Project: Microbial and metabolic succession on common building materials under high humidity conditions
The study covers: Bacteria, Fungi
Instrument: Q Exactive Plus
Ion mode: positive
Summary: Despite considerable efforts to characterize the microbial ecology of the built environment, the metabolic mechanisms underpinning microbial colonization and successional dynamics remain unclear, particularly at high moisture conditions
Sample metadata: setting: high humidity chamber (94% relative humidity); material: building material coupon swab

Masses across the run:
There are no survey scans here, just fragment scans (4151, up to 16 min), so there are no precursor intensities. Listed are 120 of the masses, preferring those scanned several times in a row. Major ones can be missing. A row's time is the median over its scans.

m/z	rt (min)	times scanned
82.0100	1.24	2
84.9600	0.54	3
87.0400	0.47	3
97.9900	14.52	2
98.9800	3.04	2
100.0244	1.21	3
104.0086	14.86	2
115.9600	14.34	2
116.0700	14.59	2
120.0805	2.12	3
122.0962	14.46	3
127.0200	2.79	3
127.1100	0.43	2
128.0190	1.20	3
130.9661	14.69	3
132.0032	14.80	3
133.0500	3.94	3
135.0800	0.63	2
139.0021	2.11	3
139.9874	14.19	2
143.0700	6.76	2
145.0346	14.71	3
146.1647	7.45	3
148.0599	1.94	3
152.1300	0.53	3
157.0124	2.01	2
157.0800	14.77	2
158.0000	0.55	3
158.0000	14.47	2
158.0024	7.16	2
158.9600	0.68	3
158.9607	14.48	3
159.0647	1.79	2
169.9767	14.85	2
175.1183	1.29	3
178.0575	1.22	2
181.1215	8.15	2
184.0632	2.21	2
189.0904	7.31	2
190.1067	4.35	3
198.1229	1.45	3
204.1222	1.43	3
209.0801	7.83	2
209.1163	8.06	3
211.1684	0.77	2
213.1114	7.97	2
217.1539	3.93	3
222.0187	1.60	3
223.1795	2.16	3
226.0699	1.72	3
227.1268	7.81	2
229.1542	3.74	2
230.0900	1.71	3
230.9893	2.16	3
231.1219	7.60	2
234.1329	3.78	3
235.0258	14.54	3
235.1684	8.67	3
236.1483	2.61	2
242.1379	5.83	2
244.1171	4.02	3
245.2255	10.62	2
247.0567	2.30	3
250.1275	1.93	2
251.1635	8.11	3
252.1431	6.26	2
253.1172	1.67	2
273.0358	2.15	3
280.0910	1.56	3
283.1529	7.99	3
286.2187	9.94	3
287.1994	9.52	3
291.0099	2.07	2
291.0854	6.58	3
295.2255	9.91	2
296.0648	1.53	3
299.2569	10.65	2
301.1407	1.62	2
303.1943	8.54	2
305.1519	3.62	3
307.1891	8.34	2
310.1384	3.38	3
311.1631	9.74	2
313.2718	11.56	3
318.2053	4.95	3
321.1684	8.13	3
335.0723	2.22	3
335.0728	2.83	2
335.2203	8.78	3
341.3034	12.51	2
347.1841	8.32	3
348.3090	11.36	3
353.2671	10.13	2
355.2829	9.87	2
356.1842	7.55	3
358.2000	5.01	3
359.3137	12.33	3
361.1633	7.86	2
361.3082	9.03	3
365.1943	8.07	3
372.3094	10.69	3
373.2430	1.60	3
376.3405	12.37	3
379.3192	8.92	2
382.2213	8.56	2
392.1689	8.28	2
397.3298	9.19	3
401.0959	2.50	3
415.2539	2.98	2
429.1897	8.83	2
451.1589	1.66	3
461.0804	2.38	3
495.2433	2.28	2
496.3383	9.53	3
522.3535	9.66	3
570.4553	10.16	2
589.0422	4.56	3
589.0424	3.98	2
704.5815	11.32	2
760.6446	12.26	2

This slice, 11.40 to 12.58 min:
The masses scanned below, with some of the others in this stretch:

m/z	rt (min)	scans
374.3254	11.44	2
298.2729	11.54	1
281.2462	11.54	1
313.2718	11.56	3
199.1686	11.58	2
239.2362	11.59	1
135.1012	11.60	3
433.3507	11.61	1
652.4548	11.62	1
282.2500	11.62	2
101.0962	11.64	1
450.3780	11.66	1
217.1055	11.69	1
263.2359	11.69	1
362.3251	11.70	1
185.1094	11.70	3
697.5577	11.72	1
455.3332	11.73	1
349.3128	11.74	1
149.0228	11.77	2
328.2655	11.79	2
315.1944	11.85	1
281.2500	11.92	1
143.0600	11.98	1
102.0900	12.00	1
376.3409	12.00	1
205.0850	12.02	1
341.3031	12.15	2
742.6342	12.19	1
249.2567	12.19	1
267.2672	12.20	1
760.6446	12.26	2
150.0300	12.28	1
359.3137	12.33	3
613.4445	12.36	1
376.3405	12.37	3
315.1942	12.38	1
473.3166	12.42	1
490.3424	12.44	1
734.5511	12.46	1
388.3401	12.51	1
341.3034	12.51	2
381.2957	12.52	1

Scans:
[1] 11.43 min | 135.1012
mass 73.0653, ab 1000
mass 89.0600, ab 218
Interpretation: Composition C6H15O3+; not identified further. Likely class: Organooxygen compounds.

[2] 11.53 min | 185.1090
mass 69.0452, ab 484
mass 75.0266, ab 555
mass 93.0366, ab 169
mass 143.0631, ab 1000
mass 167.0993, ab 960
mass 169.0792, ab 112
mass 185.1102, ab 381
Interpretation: Neutral losses: H2O to 167.0993, C3H6 to 143.0631. No confident formula. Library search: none.

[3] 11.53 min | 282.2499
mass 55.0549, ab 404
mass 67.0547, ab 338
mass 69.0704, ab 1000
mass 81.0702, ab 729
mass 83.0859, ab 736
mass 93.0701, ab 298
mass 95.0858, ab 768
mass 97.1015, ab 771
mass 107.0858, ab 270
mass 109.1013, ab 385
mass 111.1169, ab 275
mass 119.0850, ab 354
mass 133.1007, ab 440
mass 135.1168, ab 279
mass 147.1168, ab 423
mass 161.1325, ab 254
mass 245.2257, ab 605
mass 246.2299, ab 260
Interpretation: Composition C18H33O2+; not identified further. The selected precursor is its M+1 isotope peak.

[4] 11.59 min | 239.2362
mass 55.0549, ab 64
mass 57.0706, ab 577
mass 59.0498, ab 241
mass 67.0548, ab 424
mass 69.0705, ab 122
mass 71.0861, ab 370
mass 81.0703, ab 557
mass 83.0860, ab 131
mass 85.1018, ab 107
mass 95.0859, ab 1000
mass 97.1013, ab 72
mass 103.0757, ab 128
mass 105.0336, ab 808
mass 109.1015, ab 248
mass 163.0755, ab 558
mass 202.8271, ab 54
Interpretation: Tentatively the lipid FA 16:0 (C16H32O2, [M+H-H2O]+).

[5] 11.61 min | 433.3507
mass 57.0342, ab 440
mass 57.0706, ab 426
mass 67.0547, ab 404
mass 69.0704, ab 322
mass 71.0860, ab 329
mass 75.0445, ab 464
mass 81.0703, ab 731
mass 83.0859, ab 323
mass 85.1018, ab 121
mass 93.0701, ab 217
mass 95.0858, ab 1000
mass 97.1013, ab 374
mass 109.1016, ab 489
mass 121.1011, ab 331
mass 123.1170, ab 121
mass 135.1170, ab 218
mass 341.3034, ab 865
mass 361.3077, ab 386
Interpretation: C24H49O6+; most likely C24H48O6 as [M+H]+. No structure assigned.
Ranked candidates for C24H48O6 [M+H]+:
- CCCCCCCC(O)C(O)CCC(O)C(O)CCCCCCCCCCC(=O)O (in silico): 0.06
- Tetrasclerol F, CCCCCCCCCC(O)C(O)CCC(O)C(O)CCCCCCCCC(=O)O: 0.04
- not listed: 0.90

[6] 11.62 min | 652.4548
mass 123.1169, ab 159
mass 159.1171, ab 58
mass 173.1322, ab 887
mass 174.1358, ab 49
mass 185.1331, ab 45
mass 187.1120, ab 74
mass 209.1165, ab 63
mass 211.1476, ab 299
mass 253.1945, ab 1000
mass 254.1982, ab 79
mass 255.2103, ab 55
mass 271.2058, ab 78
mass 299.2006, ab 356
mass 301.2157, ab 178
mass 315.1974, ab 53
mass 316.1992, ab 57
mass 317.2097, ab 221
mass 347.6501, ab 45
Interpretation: C40H62NO6+; most likely C40H58O6 as [M+NH4]+. No structure assigned.

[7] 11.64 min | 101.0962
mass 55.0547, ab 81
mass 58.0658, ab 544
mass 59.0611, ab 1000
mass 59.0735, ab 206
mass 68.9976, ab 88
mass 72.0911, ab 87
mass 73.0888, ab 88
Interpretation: Tentative composition C6H13O+. May be an in-source fragment. Some main peaks are unassigned, so the spectrum may be mixed.

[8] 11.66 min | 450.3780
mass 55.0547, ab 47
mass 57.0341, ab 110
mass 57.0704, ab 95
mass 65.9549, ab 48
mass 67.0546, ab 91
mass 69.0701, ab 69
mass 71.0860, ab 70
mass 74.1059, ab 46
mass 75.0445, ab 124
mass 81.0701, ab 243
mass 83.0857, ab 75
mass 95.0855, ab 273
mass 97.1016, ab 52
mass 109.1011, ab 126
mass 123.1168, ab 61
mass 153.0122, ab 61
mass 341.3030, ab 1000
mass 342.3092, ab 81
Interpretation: Composition C24H52NO6+; not identified further.

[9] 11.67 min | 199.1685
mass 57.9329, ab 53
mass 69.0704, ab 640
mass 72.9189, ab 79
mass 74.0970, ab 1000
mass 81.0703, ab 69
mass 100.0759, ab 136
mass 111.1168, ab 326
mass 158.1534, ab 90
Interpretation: C12H23O2+; most likely C12H22O2 as [M+H]+. No structure assigned.

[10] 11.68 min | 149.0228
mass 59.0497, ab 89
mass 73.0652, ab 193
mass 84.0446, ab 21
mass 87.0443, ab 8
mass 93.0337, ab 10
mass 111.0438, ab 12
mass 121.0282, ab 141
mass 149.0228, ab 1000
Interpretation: Neutral losses: CO to 121.0282. Composition C8H5O3+; not identified further.

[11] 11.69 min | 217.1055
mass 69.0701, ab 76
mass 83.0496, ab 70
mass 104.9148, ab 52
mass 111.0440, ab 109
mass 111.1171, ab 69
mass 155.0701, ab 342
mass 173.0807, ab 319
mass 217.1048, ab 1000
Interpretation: Small ions: 155.0701 C8H11O3+, 111.1171 C8H15+, 111.0440 C6H7O2+, 69.0701 C5H9+. Candidate ion formulas, none certain: C10H17O5+ 0.49. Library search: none.

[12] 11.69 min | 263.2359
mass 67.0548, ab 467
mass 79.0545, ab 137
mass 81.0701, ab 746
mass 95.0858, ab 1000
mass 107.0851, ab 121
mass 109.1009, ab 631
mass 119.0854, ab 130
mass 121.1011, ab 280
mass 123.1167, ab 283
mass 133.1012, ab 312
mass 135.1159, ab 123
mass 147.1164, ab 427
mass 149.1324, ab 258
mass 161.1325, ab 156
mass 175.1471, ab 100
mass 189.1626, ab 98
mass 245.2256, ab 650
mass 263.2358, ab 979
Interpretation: Neutral losses: H2O to 245.2256. Composition C18H31O+; not identified further.

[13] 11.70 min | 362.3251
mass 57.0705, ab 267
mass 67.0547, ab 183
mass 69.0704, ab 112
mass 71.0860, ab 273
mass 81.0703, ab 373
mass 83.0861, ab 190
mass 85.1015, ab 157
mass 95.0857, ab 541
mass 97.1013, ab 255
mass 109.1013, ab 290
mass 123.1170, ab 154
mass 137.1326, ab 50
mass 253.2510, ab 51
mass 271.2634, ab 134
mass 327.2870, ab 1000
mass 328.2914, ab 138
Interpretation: Neutral losses: C3H9NO2 to 271.2634. Composition C20H44NO4+; not identified further.

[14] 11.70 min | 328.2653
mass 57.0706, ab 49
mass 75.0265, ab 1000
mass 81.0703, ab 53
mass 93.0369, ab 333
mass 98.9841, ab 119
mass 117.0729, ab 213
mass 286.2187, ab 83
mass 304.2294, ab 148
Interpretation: Small ions: 81.0703 C6H9+. Candidate ion formulas, none certain: C19H38NOS+ 0.48. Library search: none.

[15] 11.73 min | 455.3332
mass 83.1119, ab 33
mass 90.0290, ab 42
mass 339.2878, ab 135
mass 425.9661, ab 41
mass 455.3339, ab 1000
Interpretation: Tentatively 3-(2,3-Dihydroxypropoxy)-2-hydroxypropyl stearate, CCCCCCCCCCCCCCCCCC(=O)OCC(O)COCC(O)CO or a related isomer (C24H48O6, [M+Na]+). This ion alone may not settle the call.

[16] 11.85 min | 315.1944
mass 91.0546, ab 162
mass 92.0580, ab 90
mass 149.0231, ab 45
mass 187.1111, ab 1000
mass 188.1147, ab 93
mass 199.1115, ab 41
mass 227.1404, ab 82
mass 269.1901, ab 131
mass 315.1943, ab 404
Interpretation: Level 3: C20H26O3 | [M+H]+ | 1,4a-dimethyl-9-oxo-7-propan-2-yl-3,4,10,10a-tetrahydro-2H-phenanthrene-1-carboxylic acid or isomer | CC(C)c1ccc2c(c1)C(=O)CC1C(C)(C(=O)O)CCCC21C

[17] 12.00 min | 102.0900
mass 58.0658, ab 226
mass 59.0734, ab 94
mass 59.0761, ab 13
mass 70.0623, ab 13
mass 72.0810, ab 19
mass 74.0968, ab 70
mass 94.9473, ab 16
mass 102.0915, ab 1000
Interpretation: Composition C5H12NO+; not identified further.

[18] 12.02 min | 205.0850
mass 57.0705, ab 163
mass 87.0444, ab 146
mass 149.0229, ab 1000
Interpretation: Composition C12H13O3+; not identified further.

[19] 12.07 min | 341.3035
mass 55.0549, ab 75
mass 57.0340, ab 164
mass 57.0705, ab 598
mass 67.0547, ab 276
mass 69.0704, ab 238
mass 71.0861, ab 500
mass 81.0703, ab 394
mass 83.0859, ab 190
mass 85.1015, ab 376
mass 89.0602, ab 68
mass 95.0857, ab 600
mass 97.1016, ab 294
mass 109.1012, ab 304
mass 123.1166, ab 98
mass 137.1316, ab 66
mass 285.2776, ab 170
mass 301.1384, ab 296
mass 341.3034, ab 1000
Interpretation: Composition C21H41O3+; not identified further.

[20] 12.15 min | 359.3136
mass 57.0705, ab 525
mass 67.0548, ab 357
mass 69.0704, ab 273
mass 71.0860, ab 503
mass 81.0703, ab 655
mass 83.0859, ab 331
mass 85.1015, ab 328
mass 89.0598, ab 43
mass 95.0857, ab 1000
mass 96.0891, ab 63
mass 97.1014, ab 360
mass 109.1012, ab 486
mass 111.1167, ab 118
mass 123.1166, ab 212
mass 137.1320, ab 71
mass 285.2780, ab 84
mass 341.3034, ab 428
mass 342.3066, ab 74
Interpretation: C21H42O4, seen as [M+H]+: MG 18:0.

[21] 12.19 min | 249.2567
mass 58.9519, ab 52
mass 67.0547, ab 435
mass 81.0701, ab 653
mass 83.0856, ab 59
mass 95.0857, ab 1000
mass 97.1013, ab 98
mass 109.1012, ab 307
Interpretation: Composition C18H33+; not identified further.

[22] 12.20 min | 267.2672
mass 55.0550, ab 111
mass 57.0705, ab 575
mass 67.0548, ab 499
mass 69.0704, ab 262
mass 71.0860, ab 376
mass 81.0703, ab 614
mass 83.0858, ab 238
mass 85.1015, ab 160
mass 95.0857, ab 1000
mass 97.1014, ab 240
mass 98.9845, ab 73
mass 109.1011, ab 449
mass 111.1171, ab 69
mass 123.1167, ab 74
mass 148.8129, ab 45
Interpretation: Composition C18H35O+; not identified further.

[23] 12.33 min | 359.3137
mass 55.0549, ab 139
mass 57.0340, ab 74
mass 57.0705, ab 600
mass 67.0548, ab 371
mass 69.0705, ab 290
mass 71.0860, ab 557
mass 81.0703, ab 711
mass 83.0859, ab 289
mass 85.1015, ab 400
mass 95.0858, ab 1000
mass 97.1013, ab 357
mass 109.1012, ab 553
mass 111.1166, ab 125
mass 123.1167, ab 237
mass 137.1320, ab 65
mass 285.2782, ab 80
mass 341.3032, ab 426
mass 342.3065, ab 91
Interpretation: MG 18:0, C21H42O4, [M+H]+ (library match).

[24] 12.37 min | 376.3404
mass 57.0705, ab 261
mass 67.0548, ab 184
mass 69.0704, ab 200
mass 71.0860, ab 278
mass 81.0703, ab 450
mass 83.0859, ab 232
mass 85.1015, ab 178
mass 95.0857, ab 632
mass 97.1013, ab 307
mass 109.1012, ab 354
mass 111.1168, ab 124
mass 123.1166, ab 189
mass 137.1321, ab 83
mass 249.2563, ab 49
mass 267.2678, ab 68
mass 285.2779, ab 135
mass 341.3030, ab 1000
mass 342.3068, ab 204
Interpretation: This mass peaks at the same time as that of scan 20, and the two masses fit one molecule, C21H42O4, as [M+H]+ there and [M+NH4]+ here. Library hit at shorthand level: MG 18:0 | C21H42O4 | [M+NH4]+.

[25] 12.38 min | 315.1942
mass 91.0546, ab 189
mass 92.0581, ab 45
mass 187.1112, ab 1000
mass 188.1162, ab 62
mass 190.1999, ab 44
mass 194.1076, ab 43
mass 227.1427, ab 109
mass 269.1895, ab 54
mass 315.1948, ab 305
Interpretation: Composition C20H27O3+; not identified further.

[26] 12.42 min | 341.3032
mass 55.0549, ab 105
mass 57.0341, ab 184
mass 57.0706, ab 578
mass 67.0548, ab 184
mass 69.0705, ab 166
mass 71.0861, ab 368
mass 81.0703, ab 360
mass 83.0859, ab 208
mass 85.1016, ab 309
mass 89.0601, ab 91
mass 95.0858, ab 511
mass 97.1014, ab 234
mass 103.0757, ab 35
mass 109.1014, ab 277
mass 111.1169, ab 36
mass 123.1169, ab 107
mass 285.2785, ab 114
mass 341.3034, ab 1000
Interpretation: Composition C21H41O3+; not identified further.

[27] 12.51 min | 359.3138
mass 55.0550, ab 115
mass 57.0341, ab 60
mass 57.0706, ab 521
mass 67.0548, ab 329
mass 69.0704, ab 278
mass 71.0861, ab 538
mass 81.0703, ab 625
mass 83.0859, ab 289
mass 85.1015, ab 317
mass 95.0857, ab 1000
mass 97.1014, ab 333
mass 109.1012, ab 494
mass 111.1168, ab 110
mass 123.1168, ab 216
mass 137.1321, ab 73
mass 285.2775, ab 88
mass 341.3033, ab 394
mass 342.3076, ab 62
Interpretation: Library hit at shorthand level: MG 18:0 | C21H42O4 | [M+H]+. Branching and the place of the chain on the backbone are not determined.

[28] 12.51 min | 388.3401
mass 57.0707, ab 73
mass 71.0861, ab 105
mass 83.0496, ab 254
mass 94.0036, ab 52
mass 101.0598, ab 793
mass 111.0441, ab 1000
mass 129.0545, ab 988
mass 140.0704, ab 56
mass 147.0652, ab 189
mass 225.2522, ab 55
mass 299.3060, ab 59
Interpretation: Composition C22H46NO4+; not identified further.

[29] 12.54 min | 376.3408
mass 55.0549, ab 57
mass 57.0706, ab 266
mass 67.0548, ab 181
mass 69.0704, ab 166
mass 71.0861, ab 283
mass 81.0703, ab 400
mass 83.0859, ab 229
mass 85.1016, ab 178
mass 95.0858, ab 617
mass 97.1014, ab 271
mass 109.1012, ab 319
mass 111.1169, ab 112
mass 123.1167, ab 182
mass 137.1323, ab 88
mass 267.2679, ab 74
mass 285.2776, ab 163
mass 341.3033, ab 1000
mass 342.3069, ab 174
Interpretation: This mass peaks at the same time as that of scan 20, and the two masses fit one molecule, C21H42O4, as [M+H]+ there and [M+NH4]+ here. [M+NH4]+ of MG 18:0, C21H42O4; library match, given at the level the spectrum supports.

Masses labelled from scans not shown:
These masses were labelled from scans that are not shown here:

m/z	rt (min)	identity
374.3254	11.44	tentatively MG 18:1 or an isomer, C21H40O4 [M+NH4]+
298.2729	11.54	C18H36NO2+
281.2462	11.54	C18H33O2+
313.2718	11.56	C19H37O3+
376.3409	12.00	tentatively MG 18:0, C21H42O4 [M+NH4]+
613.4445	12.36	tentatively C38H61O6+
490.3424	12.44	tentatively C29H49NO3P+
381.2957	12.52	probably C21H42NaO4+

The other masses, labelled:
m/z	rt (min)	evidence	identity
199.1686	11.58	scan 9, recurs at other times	probably C12H22O2 [M+H]+ (perhaps background, or a peak's tail)
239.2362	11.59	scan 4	tentatively FA 16:0, C16H32O2 [M+H-H2O]+
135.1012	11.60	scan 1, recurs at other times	C6H15O3+ (perhaps background, or a peak's tail)
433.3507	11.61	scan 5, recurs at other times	probably C24H48O6 [M+H]+ (perhaps background, or a peak's tail)
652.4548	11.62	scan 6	probably C40H58O6 [M+NH4]+
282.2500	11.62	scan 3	perhaps an isotope peak of C18H33O2+
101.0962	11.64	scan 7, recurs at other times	tentatively C6H13O+ (the spectrum may be mixed) (perhaps background, or a peak's tail)
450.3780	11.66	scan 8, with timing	probably [M+NH4]+ of the molecule that gives 455.3332 (C24H48O6), usually a lab contaminant
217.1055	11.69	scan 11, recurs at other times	unassigned (perhaps background, or a peak's tail)
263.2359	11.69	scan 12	C18H31O+
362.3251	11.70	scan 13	C20H44NO4+
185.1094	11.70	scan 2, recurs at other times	unassigned (perhaps background, or a peak's tail)
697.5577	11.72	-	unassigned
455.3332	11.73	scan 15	tentatively 3-(2,3-Dihydroxypropoxy)-2-hydroxypropyl stearate or an isomer, C24H48O6 [M+Na]+, usually a lab contaminant
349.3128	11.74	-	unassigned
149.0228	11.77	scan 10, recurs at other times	probably C8H5O3+ (perhaps background, or a peak's tail)
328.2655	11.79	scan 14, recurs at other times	unassigned (perhaps background, or a peak's tail)
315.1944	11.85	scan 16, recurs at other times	tentatively 1,4a-dimethyl-9-oxo-7-propan-2-yl-3,4,10,10a-tetrahydro-2H-phenanthrene-1-carboxylic acid or an isomer, C20H26O3 [M+H]+ (perhaps background, or a peak's tail)
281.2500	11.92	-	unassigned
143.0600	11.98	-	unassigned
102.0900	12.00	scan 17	C5H12NO+
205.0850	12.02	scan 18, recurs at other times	C12H13O3+ (perhaps background, or a peak's tail)
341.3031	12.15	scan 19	C21H41O3+
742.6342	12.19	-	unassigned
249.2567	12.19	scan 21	C18H33+
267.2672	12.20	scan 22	C18H35O+
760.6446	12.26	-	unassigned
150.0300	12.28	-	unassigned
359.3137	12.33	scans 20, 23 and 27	putatively MG 18:0, C21H42O4 [M+H]+
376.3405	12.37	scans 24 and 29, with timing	probably [M+NH4]+ of the molecule that gives 359.3137 (putatively MG 18:0)
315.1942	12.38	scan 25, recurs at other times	C20H27O3+ (perhaps background, or a peak's tail)
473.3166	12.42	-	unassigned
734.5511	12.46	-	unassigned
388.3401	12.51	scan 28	C22H46NO4+
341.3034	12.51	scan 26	C21H41O3+

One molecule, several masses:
- At 11.73 min, 2 masses probably come from one molecule, tentatively 3-(2,3-Dihydroxypropoxy)-2-hydroxypropyl stearate or an isomer (C24H48O6), usually a lab contaminant: 455.3332 [M+Na]+ and 450.3780 [M+NH4]+.
- At 12.33 min, 2 masses probably come from one molecule, putatively MG 18:0 (C21H42O4): 359.3137 [M+H]+ and 376.3405 [M+NH4]+.